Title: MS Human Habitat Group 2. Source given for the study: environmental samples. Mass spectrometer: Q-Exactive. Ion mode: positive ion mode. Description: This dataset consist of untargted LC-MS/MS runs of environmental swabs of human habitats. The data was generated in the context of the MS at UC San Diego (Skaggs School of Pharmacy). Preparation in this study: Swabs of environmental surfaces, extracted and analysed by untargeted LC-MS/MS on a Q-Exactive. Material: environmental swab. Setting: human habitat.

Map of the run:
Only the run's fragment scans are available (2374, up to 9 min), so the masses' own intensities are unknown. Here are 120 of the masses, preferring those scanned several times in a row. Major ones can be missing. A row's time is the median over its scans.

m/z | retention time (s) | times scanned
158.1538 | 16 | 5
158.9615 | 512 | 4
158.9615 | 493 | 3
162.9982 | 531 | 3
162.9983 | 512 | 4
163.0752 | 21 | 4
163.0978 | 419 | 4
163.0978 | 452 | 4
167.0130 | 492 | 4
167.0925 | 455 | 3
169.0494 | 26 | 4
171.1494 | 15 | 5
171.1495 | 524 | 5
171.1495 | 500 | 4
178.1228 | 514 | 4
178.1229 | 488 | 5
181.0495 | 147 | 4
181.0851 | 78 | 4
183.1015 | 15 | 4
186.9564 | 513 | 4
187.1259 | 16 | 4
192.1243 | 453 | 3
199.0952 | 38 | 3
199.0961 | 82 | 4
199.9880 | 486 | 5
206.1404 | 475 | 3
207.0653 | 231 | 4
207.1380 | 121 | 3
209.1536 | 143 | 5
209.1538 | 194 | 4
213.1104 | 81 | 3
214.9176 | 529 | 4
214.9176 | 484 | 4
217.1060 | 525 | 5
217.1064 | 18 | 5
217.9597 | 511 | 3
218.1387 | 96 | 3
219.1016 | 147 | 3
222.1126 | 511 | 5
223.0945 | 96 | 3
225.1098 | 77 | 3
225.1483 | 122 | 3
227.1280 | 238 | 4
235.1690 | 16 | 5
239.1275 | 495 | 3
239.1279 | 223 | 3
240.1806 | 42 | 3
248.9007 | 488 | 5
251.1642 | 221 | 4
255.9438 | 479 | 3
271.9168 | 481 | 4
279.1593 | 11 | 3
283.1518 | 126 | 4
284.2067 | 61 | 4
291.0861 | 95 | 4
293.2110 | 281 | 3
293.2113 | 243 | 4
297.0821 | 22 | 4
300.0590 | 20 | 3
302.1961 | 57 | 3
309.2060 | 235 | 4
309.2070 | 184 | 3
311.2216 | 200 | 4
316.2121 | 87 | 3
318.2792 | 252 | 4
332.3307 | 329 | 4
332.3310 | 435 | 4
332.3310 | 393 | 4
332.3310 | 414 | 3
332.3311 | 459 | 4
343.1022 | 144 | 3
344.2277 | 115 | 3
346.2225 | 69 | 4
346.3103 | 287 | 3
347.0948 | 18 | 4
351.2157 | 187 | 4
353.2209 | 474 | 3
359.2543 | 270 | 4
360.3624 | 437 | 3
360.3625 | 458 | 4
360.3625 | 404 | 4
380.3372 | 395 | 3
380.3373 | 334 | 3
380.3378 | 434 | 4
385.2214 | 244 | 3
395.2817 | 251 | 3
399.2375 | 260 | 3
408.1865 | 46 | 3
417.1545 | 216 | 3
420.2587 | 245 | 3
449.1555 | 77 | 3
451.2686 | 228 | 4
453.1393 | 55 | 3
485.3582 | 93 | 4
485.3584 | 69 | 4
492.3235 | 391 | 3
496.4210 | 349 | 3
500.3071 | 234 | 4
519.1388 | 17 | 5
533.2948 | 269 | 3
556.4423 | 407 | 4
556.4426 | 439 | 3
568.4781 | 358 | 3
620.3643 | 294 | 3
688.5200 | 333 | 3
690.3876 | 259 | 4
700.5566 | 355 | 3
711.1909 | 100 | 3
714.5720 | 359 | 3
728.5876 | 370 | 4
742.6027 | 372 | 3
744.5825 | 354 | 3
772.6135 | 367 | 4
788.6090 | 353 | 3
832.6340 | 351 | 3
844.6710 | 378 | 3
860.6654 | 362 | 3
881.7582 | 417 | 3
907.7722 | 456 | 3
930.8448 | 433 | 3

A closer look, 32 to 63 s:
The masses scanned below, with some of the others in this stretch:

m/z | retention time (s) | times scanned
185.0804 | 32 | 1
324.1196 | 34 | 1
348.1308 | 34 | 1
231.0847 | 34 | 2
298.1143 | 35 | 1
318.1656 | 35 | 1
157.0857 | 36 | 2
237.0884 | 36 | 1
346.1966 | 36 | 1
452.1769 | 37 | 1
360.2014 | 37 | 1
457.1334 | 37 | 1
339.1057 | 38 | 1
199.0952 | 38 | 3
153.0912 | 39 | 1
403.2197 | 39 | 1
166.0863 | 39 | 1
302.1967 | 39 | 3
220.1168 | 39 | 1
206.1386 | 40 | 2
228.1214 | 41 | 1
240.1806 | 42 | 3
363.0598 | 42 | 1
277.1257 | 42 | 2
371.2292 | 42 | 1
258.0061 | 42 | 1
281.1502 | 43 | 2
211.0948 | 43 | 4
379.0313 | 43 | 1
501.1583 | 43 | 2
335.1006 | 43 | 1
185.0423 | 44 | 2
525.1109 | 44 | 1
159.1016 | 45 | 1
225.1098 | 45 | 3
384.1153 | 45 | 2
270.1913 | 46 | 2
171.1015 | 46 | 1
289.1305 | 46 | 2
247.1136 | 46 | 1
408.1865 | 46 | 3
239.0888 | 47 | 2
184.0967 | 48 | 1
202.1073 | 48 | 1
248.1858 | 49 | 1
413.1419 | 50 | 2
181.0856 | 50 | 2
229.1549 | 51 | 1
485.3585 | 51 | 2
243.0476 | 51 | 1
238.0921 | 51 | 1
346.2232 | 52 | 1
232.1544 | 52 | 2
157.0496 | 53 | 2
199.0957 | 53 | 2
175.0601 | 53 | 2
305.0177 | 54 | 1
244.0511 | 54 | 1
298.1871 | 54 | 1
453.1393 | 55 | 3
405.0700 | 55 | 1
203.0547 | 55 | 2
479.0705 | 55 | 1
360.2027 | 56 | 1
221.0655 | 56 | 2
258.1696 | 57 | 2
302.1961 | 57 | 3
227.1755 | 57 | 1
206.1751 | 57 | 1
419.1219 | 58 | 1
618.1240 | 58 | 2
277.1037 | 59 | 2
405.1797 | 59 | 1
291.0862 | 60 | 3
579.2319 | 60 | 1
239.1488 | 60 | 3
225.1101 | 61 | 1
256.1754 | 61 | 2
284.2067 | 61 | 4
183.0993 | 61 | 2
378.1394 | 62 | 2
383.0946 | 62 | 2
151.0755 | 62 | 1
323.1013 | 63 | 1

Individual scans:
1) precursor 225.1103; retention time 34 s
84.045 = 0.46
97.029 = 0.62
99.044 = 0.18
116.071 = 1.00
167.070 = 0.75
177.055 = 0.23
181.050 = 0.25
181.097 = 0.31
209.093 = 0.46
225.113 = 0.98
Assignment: Small ions: 116.071 C5H10NO2+, 99.044 C5H7O2+.

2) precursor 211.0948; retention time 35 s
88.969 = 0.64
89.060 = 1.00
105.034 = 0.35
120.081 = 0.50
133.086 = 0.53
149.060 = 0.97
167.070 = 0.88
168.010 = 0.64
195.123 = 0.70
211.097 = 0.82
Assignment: Small ions: 120.081 C8H10N+, 89.060 C4H9O2+.

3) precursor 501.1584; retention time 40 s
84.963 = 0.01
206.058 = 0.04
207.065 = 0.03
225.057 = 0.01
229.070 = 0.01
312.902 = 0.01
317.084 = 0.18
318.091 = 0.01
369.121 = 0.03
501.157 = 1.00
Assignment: Tentatively COc1cc(OC)c(OC2OC(COC3OCC(O)(CO)C3O)C(O)C(O)C2O)c(OC)c1 or a related isomer (C20H30O13, [M+Na]+).
Annotated peaks: 206.058 C11H10O4+•; 207.065 C11H11O4+; 317.084 C11H18NaO9+; 501.157 C20H30NaO13+ (precursor)

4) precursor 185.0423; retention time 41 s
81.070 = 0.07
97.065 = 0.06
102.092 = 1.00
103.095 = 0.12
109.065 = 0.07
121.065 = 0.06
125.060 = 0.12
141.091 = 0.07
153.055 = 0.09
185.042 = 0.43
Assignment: Composition C6H10NaO5+; not identified further. This ion alone may not settle the call. Much of the strong signal is not assigned to this ion.

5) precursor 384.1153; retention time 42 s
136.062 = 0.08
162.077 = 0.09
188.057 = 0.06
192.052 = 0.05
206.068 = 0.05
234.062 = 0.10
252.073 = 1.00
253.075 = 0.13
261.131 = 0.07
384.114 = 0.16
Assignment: Neutral formula C14H17N5O8 ([M+H]+); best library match S-N6-succinyladenosine, SMILES O=C(O)CC(Nc1ncnc2c1ncn2C1OC(CO)C(O)C1O)C(=O)O.
Annotated peaks: 136.062 C5H6N5+ protonated adenine; 206.068 C8H8N5O2+; 252.073 C9H10N5O4+ from *n1cnc2c(NC(CC(=O)O)C(=O)O)ncnc21; 384.114 C14H18N5O8+ (precursor)

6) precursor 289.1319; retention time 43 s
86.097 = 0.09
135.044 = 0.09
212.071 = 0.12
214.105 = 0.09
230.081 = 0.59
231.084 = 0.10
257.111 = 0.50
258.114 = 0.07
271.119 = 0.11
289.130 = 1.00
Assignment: Small ions: 86.097 C5H12N+.

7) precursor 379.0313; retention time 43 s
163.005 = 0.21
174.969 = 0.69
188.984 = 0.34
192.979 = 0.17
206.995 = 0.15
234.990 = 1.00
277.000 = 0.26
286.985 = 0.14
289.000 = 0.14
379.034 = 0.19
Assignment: Unassigned.

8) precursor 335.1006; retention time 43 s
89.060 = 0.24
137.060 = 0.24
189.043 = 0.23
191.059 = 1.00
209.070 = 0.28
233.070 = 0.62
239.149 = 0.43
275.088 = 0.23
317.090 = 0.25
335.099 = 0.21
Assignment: Losses from the precursor: H2O to 317.090, C6H10O4 to 189.043. Small ions: 89.060 C4H9O2+.

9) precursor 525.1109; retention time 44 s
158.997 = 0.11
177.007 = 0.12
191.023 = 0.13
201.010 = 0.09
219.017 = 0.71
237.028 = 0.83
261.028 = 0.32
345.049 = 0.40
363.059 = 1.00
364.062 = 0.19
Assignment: Losses from the precursor: C6H10O5 to 363.059, C6H12O6 to 345.049.

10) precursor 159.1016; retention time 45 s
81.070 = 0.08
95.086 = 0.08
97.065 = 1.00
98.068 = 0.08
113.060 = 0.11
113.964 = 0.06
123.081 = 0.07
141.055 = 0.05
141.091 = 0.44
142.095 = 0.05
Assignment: Ion C8H15O3+, likely [M+H]+ of C8H14O3; structure open.
Annotated peaks: 81.070 C6H9+; 95.086 C7H11+; 97.065 C6H9O+; 113.060 C6H9O2+; 123.081 C8H11O+; 141.091 C8H13O2+

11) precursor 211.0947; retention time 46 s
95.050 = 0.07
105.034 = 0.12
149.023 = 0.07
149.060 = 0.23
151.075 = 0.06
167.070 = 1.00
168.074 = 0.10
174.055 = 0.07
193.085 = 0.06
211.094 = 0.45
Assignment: Best ion formula, uncertain: C9H16NaO4+. The call may need more than this one scan.

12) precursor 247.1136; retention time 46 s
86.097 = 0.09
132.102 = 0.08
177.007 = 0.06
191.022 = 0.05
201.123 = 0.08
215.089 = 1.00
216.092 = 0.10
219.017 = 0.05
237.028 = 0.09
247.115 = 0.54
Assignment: Losses from the precursor: CH4O to 215.089. Small ions: 86.097 C5H12N+.

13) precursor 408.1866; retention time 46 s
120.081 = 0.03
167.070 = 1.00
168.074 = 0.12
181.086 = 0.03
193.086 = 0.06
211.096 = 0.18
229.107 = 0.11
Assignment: Tentatively COc1cc(CC(O)CO)cc(OC)c1OC1OC(CO)C(O)C(O)C1O or a related isomer (C17H26O10, [M+NH4]+).
Annotated peaks: 167.070 C9H11O3+; 193.086 C11H13O3+; 211.096 C11H15O4+; 229.107 C11H17O5+

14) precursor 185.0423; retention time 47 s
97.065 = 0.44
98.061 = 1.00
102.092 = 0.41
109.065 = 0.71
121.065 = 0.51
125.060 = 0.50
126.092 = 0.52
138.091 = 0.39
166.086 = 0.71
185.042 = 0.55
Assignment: Best ion formula, uncertain: C6H10NaO5+. Possibly formed in the source. Much of the strong signal is not assigned to this ion.

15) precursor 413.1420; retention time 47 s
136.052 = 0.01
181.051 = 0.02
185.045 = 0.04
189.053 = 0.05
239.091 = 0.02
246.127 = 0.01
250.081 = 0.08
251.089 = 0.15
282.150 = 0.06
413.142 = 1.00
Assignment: Elutes with scan 13, and together they fit one molecule, C17H26O10, as [M+NH4]+ there and [M+Na]+ here. Tentatively COc1cc(CC(O)CO)cc(OC)c1OC1OC(CO)C(O)C(O)C1O or a related isomer (C17H26O10, [M+Na]+).
Annotated peaks: 185.045 C8H9O5+; 189.053 C9H10NaO3+; 239.091 C12H15O5+; 250.081 C11H15NaO5+•; 251.089 C11H16NaO5+; 413.142 C17H26NaO10+ (precursor)

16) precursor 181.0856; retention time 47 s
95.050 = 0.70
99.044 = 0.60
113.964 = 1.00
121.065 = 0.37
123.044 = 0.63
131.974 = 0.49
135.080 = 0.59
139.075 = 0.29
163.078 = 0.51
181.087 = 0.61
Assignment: Best ion formula, uncertain: C10H13O3+.
Annotated peaks: 95.050 C6H7O+; 99.044 C5H7O2+; 121.065 C8H9O+; 123.044 C7H7O2+; 135.080 C9H11O+; 139.075 C8H11O2+; 181.087 C10H13O3+ (precursor)

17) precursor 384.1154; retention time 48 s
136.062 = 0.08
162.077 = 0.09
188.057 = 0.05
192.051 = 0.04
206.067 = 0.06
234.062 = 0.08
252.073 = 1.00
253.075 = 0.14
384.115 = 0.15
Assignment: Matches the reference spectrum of S-N6-succinyladenosine. Formula C14H17N5O8, ion [M+H]+, structure O=C(O)CC(Nc1ncnc2c1ncn2C1OC(CO)C(O)C1O)C(=O)O.
Annotated peaks: 136.062 C5H6N5+ protonated adenine; 252.073 C9H10N5O4+ from *n1cnc2c(NC(CC(=O)O)C(=O)O)ncnc21; 384.115 C14H18N5O8+ (precursor)

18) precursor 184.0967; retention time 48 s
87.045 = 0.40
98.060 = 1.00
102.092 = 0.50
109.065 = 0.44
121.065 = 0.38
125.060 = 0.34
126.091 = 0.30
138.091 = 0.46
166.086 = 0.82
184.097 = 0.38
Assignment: Composition C9H14NO3+; not identified further.
Annotated peaks: 87.045 C4H7O2+; 98.060 C5H8NO+; 102.092 C5H12NO+; 109.065 C7H9O+; 121.065 C8H9O+; 125.060 C7H9O2+; 126.091 C7H12NO+; 138.091 C8H12NO+; 166.086 C9H12NO2+; 184.097 C9H14NO3+ (precursor)

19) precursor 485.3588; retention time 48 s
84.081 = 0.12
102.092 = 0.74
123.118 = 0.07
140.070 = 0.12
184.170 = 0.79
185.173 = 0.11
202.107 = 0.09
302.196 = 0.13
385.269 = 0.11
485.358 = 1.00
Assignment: Ion C26H49N2O6+, likely [M+H]+ of C26H48N2O6; structure open.
Annotated peaks: 84.081 C5H10N+; 102.092 C5H12NO+; 140.070 C7H10NO2+; 184.170 C11H22NO+; 202.107 C9H16NO4+; 302.196 C15H28NO5+; 385.269 C20H37N2O5+; 485.358 C26H49N2O6+ (precursor)
Possible structures for C26H48N2O6 [M+H]+ (probability): CC1(C)CC(OC(=O)CCC(=O)OC2CC(C)(C)N(CCO)C(C)(C)C2)CC(C)(C)N1CCO (0.49); CCON1C(C)(C)CC(OC(=O)CCC(=O)OC2CC(C)(C)N(OCC)C(C)(C)C2)CC1(C)C (0.05); something else (0.46)

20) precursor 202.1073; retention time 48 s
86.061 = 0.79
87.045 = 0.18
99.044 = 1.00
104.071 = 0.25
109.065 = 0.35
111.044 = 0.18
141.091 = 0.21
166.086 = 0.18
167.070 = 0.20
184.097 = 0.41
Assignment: Composition C9H16NO4+; not identified further.
Annotated peaks: 86.061 C4H8NO+; 87.045 C4H7O2+; 99.044 C5H7O2+; 104.071 C4H10NO2+; 109.065 C7H9O+; 111.044 C6H7O2+; 141.091 C8H13O2+; 166.086 C9H12NO2+; 167.070 C9H11O3+; 184.097 C9H14NO3+

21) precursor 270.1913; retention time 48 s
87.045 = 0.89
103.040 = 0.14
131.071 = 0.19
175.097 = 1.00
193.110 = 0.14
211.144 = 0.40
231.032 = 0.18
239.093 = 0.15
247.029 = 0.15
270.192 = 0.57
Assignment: Ion C11H28NO6+, likely [M+NH4]+ of C11H24O6; structure open. This scan alone may not settle the call.
Annotated peaks: 87.045 C4H7O2+; 131.071 C6H11O3+; 175.097 C8H15O4+; 270.192 C11H28NO6+ (precursor)

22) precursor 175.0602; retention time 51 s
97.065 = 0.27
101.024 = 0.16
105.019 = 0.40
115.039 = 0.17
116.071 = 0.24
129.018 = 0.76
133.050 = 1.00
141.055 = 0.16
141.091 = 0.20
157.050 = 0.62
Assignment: Composition C7H11O5+; not identified further.
Annotated peaks: 97.065 C6H9O+; 101.024 C4H5O3+; 105.019 C3H5O4+; 115.039 C5H7O3+; 129.018 C5H5O4+; 133.050 C5H9O4+; 157.050 C7H9O4+

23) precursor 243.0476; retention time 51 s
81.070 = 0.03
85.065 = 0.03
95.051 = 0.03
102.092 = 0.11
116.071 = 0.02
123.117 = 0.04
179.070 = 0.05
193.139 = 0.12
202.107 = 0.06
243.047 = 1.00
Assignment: Small ions: 85.065 C5H9O+.

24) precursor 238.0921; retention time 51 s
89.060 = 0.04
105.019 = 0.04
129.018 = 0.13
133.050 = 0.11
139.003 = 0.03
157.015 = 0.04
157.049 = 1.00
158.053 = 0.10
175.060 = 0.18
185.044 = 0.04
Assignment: Ion C8H16NO7+, likely [M+NH4]+ of C8H12O7; structure open.
Annotated peaks: 129.018 C5H5O4+; 133.050 C5H9O4+; 157.049 C7H9O4+; 175.060 C7H11O5+

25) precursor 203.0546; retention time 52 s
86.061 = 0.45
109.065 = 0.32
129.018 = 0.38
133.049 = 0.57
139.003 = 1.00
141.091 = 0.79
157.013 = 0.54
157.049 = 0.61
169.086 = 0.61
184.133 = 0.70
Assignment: Composition C8H11O6+; not identified further. This ion alone may not settle the call.
Annotated peaks: 129.018 C5H5O4+; 133.049 C5H9O4+; 157.013 C6H5O5+; 157.049 C7H9O4+

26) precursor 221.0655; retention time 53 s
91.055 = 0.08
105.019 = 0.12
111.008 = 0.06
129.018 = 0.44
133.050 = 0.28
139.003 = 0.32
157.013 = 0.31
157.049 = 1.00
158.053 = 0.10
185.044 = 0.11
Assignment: Elutes with scan 24, and together they fit one molecule, C8H12O7, as [M+NH4]+ there and [M+H]+ here. So this ion is probably C8H13O7+.
Annotated peaks: 91.055 C7H7+; 105.019 C3H5O4+; 111.008 C5H3O3+; 129.018 C5H5O4+; 133.050 C5H9O4+; 157.013 C6H5O5+; 157.049 C7H9O4+; 185.044 C8H9O5+

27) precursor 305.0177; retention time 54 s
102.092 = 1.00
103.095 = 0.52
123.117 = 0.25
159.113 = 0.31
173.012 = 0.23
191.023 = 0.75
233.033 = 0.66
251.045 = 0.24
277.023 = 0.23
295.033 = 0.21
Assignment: Likely metal adduct ion.

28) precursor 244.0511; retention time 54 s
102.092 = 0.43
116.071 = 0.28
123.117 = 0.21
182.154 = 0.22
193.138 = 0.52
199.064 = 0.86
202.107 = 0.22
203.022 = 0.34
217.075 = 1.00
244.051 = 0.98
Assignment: Unassigned.

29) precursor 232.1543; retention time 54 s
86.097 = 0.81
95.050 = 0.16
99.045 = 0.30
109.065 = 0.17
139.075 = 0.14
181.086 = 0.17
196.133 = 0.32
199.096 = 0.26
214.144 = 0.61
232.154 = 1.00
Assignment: Composition C11H22NO4+; not identified further.
Annotated peaks: 86.097 C5H12N+; 95.050 C6H7O+; 99.045 C5H7O2+; 109.065 C7H9O+; 139.075 C8H11O2+; 196.133 C11H18NO2+; 214.144 C11H20NO3+; 232.154 C11H22NO4+ (precursor)

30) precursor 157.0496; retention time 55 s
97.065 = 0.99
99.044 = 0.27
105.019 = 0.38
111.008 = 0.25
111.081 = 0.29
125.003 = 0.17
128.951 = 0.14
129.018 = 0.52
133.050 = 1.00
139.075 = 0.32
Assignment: Composition C7H9O4+; not identified further.
Annotated peaks: 99.044 C5H7O2+; 105.019 C3H5O4+; 111.008 C5H3O3+; 129.018 C5H5O4+

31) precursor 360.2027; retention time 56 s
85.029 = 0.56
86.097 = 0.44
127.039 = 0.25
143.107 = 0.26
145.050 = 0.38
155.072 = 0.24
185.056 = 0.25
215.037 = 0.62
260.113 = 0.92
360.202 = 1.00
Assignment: Best ion formula, uncertain: C17H30NO7+. This scan alone may not settle the call.
Annotated peaks: 85.029 C4H5O2+; 86.097 C5H12N+; 127.039 C6H7O3+; 143.107 C8H15O2+; 145.050 C6H9O4+; 155.072 C11H9N+•; 260.113 C11H18NO6+; 360.202 C17H30NO7+ (precursor)

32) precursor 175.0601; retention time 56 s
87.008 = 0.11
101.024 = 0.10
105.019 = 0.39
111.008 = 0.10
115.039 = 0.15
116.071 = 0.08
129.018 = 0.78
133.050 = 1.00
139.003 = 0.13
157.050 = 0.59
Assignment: Composition C7H11O5+; not identified further.
Annotated peaks: 87.008 C3H3O3+; 101.024 C4H5O3+; 105.019 C3H5O4+; 111.008 C5H3O3+; 115.039 C5H7O3+; 129.018 C5H5O4+; 133.050 C5H9O4+; 157.050 C7H9O4+

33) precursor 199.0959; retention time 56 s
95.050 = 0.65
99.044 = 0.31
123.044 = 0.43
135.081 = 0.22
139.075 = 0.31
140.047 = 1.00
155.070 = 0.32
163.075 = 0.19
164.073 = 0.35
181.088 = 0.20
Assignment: Ion C10H15O4+, likely [M+H]+ of C10H14O4; structure open.
Annotated peaks: 95.050 C6H7O+; 99.044 C5H7O2+; 123.044 C7H7O2+; 135.081 C9H11O+; 139.075 C8H11O2+; 140.047 C7H8O3+•; 155.070 C8H11O3+; 163.075 C10H11O2+

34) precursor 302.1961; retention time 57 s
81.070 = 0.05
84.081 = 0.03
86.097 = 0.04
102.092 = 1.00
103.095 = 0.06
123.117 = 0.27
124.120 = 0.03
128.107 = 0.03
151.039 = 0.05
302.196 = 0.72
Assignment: [M+H]+ of C15H27NO5, probably CC1(C)CC(OC(=O)CCC(=O)O)CC(C)(C)N1CCO.
Annotated peaks: 81.070 C6H9+; 102.092 C5H12NO+; 123.117 C9H15+; 151.039 C8H7O3+; 302.196 C15H28NO5+ (precursor)
Possible structures for C15H27NO5 [M+H]+ (probability): CC1(C)CC(OC(=O)CCC(=O)O)CC(C)(C)N1CCO (0.71); something else (0.29)

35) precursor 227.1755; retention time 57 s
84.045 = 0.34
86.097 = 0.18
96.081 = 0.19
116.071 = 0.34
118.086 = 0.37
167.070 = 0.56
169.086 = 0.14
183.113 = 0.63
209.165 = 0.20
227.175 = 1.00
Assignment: Composition C12H23N2O2+; not identified further.
Annotated peaks: 84.045 C4H6NO+; 86.097 C5H12N+; 96.081 C6H10N+; 116.071 C5H10NO2+; 118.086 C5H12NO2+; 183.113 C9H15N2O2+; 209.165 C12H21N2O+; 227.175 C12H23N2O2+ (precursor)

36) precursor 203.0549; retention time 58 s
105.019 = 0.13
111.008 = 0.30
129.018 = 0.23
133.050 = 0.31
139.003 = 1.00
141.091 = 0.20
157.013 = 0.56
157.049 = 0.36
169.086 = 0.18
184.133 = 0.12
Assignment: Composition C8H11O6+; not identified further.
Annotated peaks: 105.019 C3H5O4+; 111.008 C5H3O3+; 129.018 C5H5O4+; 133.050 C5H9O4+; 157.013 C6H5O5+; 157.049 C7H9O4+

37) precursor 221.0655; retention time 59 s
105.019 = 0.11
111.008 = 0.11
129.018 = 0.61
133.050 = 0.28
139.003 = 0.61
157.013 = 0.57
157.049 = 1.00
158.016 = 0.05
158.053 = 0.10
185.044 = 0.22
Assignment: Appears at about the same time as scan 24, and together they fit one molecule, C8H12O7, as [M+NH4]+ there and [M+H]+ here. So this ion is probably C8H13O7+.
Annotated peaks: 105.019 C3H5O4+; 111.008 C5H3O3+; 129.018 C5H5O4+; 133.050 C5H9O4+; 157.013 C6H5O5+; 157.049 C7H9O4+; 185.044 C8H9O5+
Possible structures for C8H12O7 [M+H]+ (probability): 2-(2-ethoxy-2-oxoethyl)-2-hydroxybutanedioic acid, CCOC(=O)CC(O)(CC(=O)O)C(=O)O (0.06); CCOC(=O)C1OC(=O)C(O)C(O)C1O (0.05); 3-ethoxycarbonyl-2,3-dihydroxy-4-oxopentanoic acid, CCOC(=O)C(O)(C(C)=O)C(O)C(=O)O (0.04); 3-ethoxycarbonyl-3-hydroxypentanedioic acid, CCOC(=O)C(O)(CC(=O)O)CC(=O)O (0.04); something else (0.81)

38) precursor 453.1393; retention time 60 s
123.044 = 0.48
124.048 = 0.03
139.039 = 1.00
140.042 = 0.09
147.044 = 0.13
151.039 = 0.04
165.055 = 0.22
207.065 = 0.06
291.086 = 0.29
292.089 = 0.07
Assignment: Tentatively Catechin 7-O-glucopyranoside, OCC1OC(Oc2cc(O)c3c(c2)OC(c2ccc(O)c(O)c2)C(O)C3)C(O)C(O)C1O or a related isomer (C21H24O11, [M+H]+).
Annotated peaks: 123.044 C7H7O2+; 139.039 C7H7O3+; 147.044 C9H7O2+; 165.055 C9H9O3+; 207.065 C11H11O4+; 291.086 C15H15O6+

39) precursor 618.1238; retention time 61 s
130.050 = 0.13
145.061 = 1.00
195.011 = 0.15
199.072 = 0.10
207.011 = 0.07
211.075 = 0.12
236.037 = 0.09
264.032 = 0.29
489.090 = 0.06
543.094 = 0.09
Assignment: Ranked ion formulas (unconfirmed): C23H28N3O15S+ 0.56. Top candidate: [M+H]+ of C23H27N3O15S. Under C23H28N3O15S+: fragments: 543.094 C21H23N2O13S+, 211.075 C6H15N2O4S+, 207.011 C10H7O3S+, 199.072 C8H11N2O4+, 195.011 C9H7O3S+, 145.061 C5H9N2O3+, 130.050 C5H8NO3+.

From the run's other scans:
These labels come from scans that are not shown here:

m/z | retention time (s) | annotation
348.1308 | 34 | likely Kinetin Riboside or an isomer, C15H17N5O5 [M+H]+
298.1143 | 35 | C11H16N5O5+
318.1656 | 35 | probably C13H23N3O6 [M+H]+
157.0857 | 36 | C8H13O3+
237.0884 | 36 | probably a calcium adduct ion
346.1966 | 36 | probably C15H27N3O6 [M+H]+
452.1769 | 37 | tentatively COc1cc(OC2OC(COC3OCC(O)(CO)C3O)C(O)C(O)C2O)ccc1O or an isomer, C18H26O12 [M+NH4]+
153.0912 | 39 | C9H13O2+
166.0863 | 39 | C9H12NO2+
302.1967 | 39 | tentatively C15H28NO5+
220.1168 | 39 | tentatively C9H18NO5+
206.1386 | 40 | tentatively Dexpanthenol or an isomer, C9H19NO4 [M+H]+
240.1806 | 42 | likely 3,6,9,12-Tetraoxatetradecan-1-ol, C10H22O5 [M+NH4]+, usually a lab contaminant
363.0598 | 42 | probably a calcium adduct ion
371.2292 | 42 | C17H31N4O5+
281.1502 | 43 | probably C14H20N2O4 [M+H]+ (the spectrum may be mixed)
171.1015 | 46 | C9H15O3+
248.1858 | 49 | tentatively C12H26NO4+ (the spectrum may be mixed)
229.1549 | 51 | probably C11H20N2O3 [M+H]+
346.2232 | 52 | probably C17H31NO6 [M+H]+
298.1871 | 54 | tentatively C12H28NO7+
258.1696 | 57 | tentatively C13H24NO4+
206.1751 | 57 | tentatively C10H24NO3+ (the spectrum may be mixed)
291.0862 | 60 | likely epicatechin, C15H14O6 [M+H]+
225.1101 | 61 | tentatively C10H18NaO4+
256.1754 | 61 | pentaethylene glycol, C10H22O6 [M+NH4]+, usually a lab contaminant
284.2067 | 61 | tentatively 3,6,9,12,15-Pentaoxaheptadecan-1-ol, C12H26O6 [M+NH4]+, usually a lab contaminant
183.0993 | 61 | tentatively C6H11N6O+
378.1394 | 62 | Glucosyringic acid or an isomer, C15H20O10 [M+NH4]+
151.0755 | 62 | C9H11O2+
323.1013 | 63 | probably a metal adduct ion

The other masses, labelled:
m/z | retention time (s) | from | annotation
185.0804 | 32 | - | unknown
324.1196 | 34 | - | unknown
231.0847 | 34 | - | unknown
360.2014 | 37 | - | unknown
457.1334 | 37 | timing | probably [M+Na]+ of the molecule that gives 452.1769 (C18H26O12)
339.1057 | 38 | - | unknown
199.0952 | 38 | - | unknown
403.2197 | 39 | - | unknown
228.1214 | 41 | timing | probably [M+Na]+ of the molecule that gives 206.1386 (tentatively Dexpanthenol or an isomer)
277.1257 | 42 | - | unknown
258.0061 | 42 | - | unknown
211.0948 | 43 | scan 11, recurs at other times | tentatively C9H16NaO4+ (perhaps background, or a peak's tail)
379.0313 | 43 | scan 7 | unknown
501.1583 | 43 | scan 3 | tentatively COc1cc(OC)c(OC2OC(COC3OCC(O)(CO)C3O)C(O)C(O)C2O)c(OC)c1 or an isomer, C20H30O13 [M+Na]+
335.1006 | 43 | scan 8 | unknown
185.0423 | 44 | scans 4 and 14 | probably C6H10NaO5+ (the spectrum may be mixed)
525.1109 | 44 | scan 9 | unknown
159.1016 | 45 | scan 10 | probably C8H14O3 [M+H]+
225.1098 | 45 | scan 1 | unknown
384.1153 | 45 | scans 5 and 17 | putatively S-N6-succinyladenosine, C14H17N5O8 [M+H]+
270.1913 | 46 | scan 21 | probably C11H24O6 [M+NH4]+
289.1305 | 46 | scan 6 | unknown
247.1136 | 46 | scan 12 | unknown
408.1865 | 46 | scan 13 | tentatively COc1cc(CC(O)CO)cc(OC)c1OC1OC(CO)C(O)C(O)C1O or an isomer, C17H26O10 [M+NH4]+
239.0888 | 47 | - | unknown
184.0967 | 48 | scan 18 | C9H14NO3+
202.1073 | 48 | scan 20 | C9H16NO4+
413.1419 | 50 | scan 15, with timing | probably [M+Na]+ of the molecule that gives 408.1865 (tentatively COc1cc(CC(O)CO)cc(OC)c1OC1OC(CO)C(O)C(O)C1O or an isomer)
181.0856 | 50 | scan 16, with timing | probably [M+H-H2O]+ of the molecule that gives 199.0957 (C10H14O4)
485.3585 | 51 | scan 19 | probably C26H48N2O6 [M+H]+
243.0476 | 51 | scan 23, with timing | probably [M+Na]+ of the molecule that gives 221.0655 (C8H12O7)
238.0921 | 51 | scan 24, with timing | probably [M+NH4]+ of the molecule that gives 221.0655 (C8H12O7)
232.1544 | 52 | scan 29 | C11H22NO4+
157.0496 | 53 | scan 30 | C7H9O4+
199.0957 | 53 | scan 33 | probably C10H14O4 [M+H]+
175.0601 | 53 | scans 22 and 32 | C7H11O5+
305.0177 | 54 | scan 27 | probably a metal adduct ion
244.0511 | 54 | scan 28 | unknown
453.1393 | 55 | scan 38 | tentatively Catechin 7-O-glucopyranoside or an isomer, C21H24O11 [M+H]+
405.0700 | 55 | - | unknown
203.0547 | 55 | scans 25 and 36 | probably C8H11O6+
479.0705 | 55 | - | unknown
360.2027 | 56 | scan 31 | tentatively C17H30NO7+
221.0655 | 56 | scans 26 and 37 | probably C8H12O7 [M+H]+
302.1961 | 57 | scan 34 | likely CC1(C)CC(OC(=O)CCC(=O)O)CC(C)(C)N1CCO, C15H27NO5 [M+H]+, usually a lab contaminant
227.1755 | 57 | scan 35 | C12H23N2O2+
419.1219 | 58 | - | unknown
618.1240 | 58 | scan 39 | unknown
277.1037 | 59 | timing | probably [M+K]+ of the molecule that gives 256.1754 (pentaethylene glycol), usually a lab contaminant
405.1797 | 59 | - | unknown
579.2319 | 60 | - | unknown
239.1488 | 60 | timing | probably [M+H]+ of the molecule that gives 256.1754 (pentaethylene glycol), usually a lab contaminant
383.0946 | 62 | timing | probably [M+Na]+ of the molecule that gives 378.1394 (Glucosyringic acid or an isomer)

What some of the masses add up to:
- At 37 s, 2 masses probably come from one molecule, tentatively COc1cc(OC2OC(COC3OCC(O)(CO)C3O)C(O)C(O)C2O)ccc1O or an isomer (C18H26O12): 452.1769 [M+NH4]+ and 457.1334 [M+Na]+.
- At 40 s, 2 masses probably come from one molecule, tentatively Dexpanthenol or an isomer (C9H19NO4): 206.1386 [M+H]+ and 228.1214 [M+Na]+.
- At 46 s, 2 masses probably come from one molecule, tentatively COc1cc(CC(O)CO)cc(OC)c1OC1OC(CO)C(O)C(O)C1O or an isomer (C17H26O10): 408.1865 [M+NH4]+ and 413.1419 [M+Na]+.
- At 53 s, 2 masses probably come from one molecule, C10H14O4: 199.0957 [M+H]+ and 181.0856 [M+H-H2O]+.
- At 56 s, 3 masses probably come from one molecule, C8H12O7: 221.0655 [M+H]+, 243.0476 [M+Na]+ and 238.0921 [M+NH4]+.
- At 61 s, 3 masses probably come from one molecule, pentaethylene glycol (C10H22O6), usually a lab contaminant: 256.1754 [M+NH4]+, 239.1488 [M+H]+ and 277.1037 [M+K]+.
- At 62 s, 2 masses probably come from one molecule, Glucosyringic acid or an isomer (C15H20O10): 378.1394 [M+NH4]+ and 383.0946 [M+Na]+.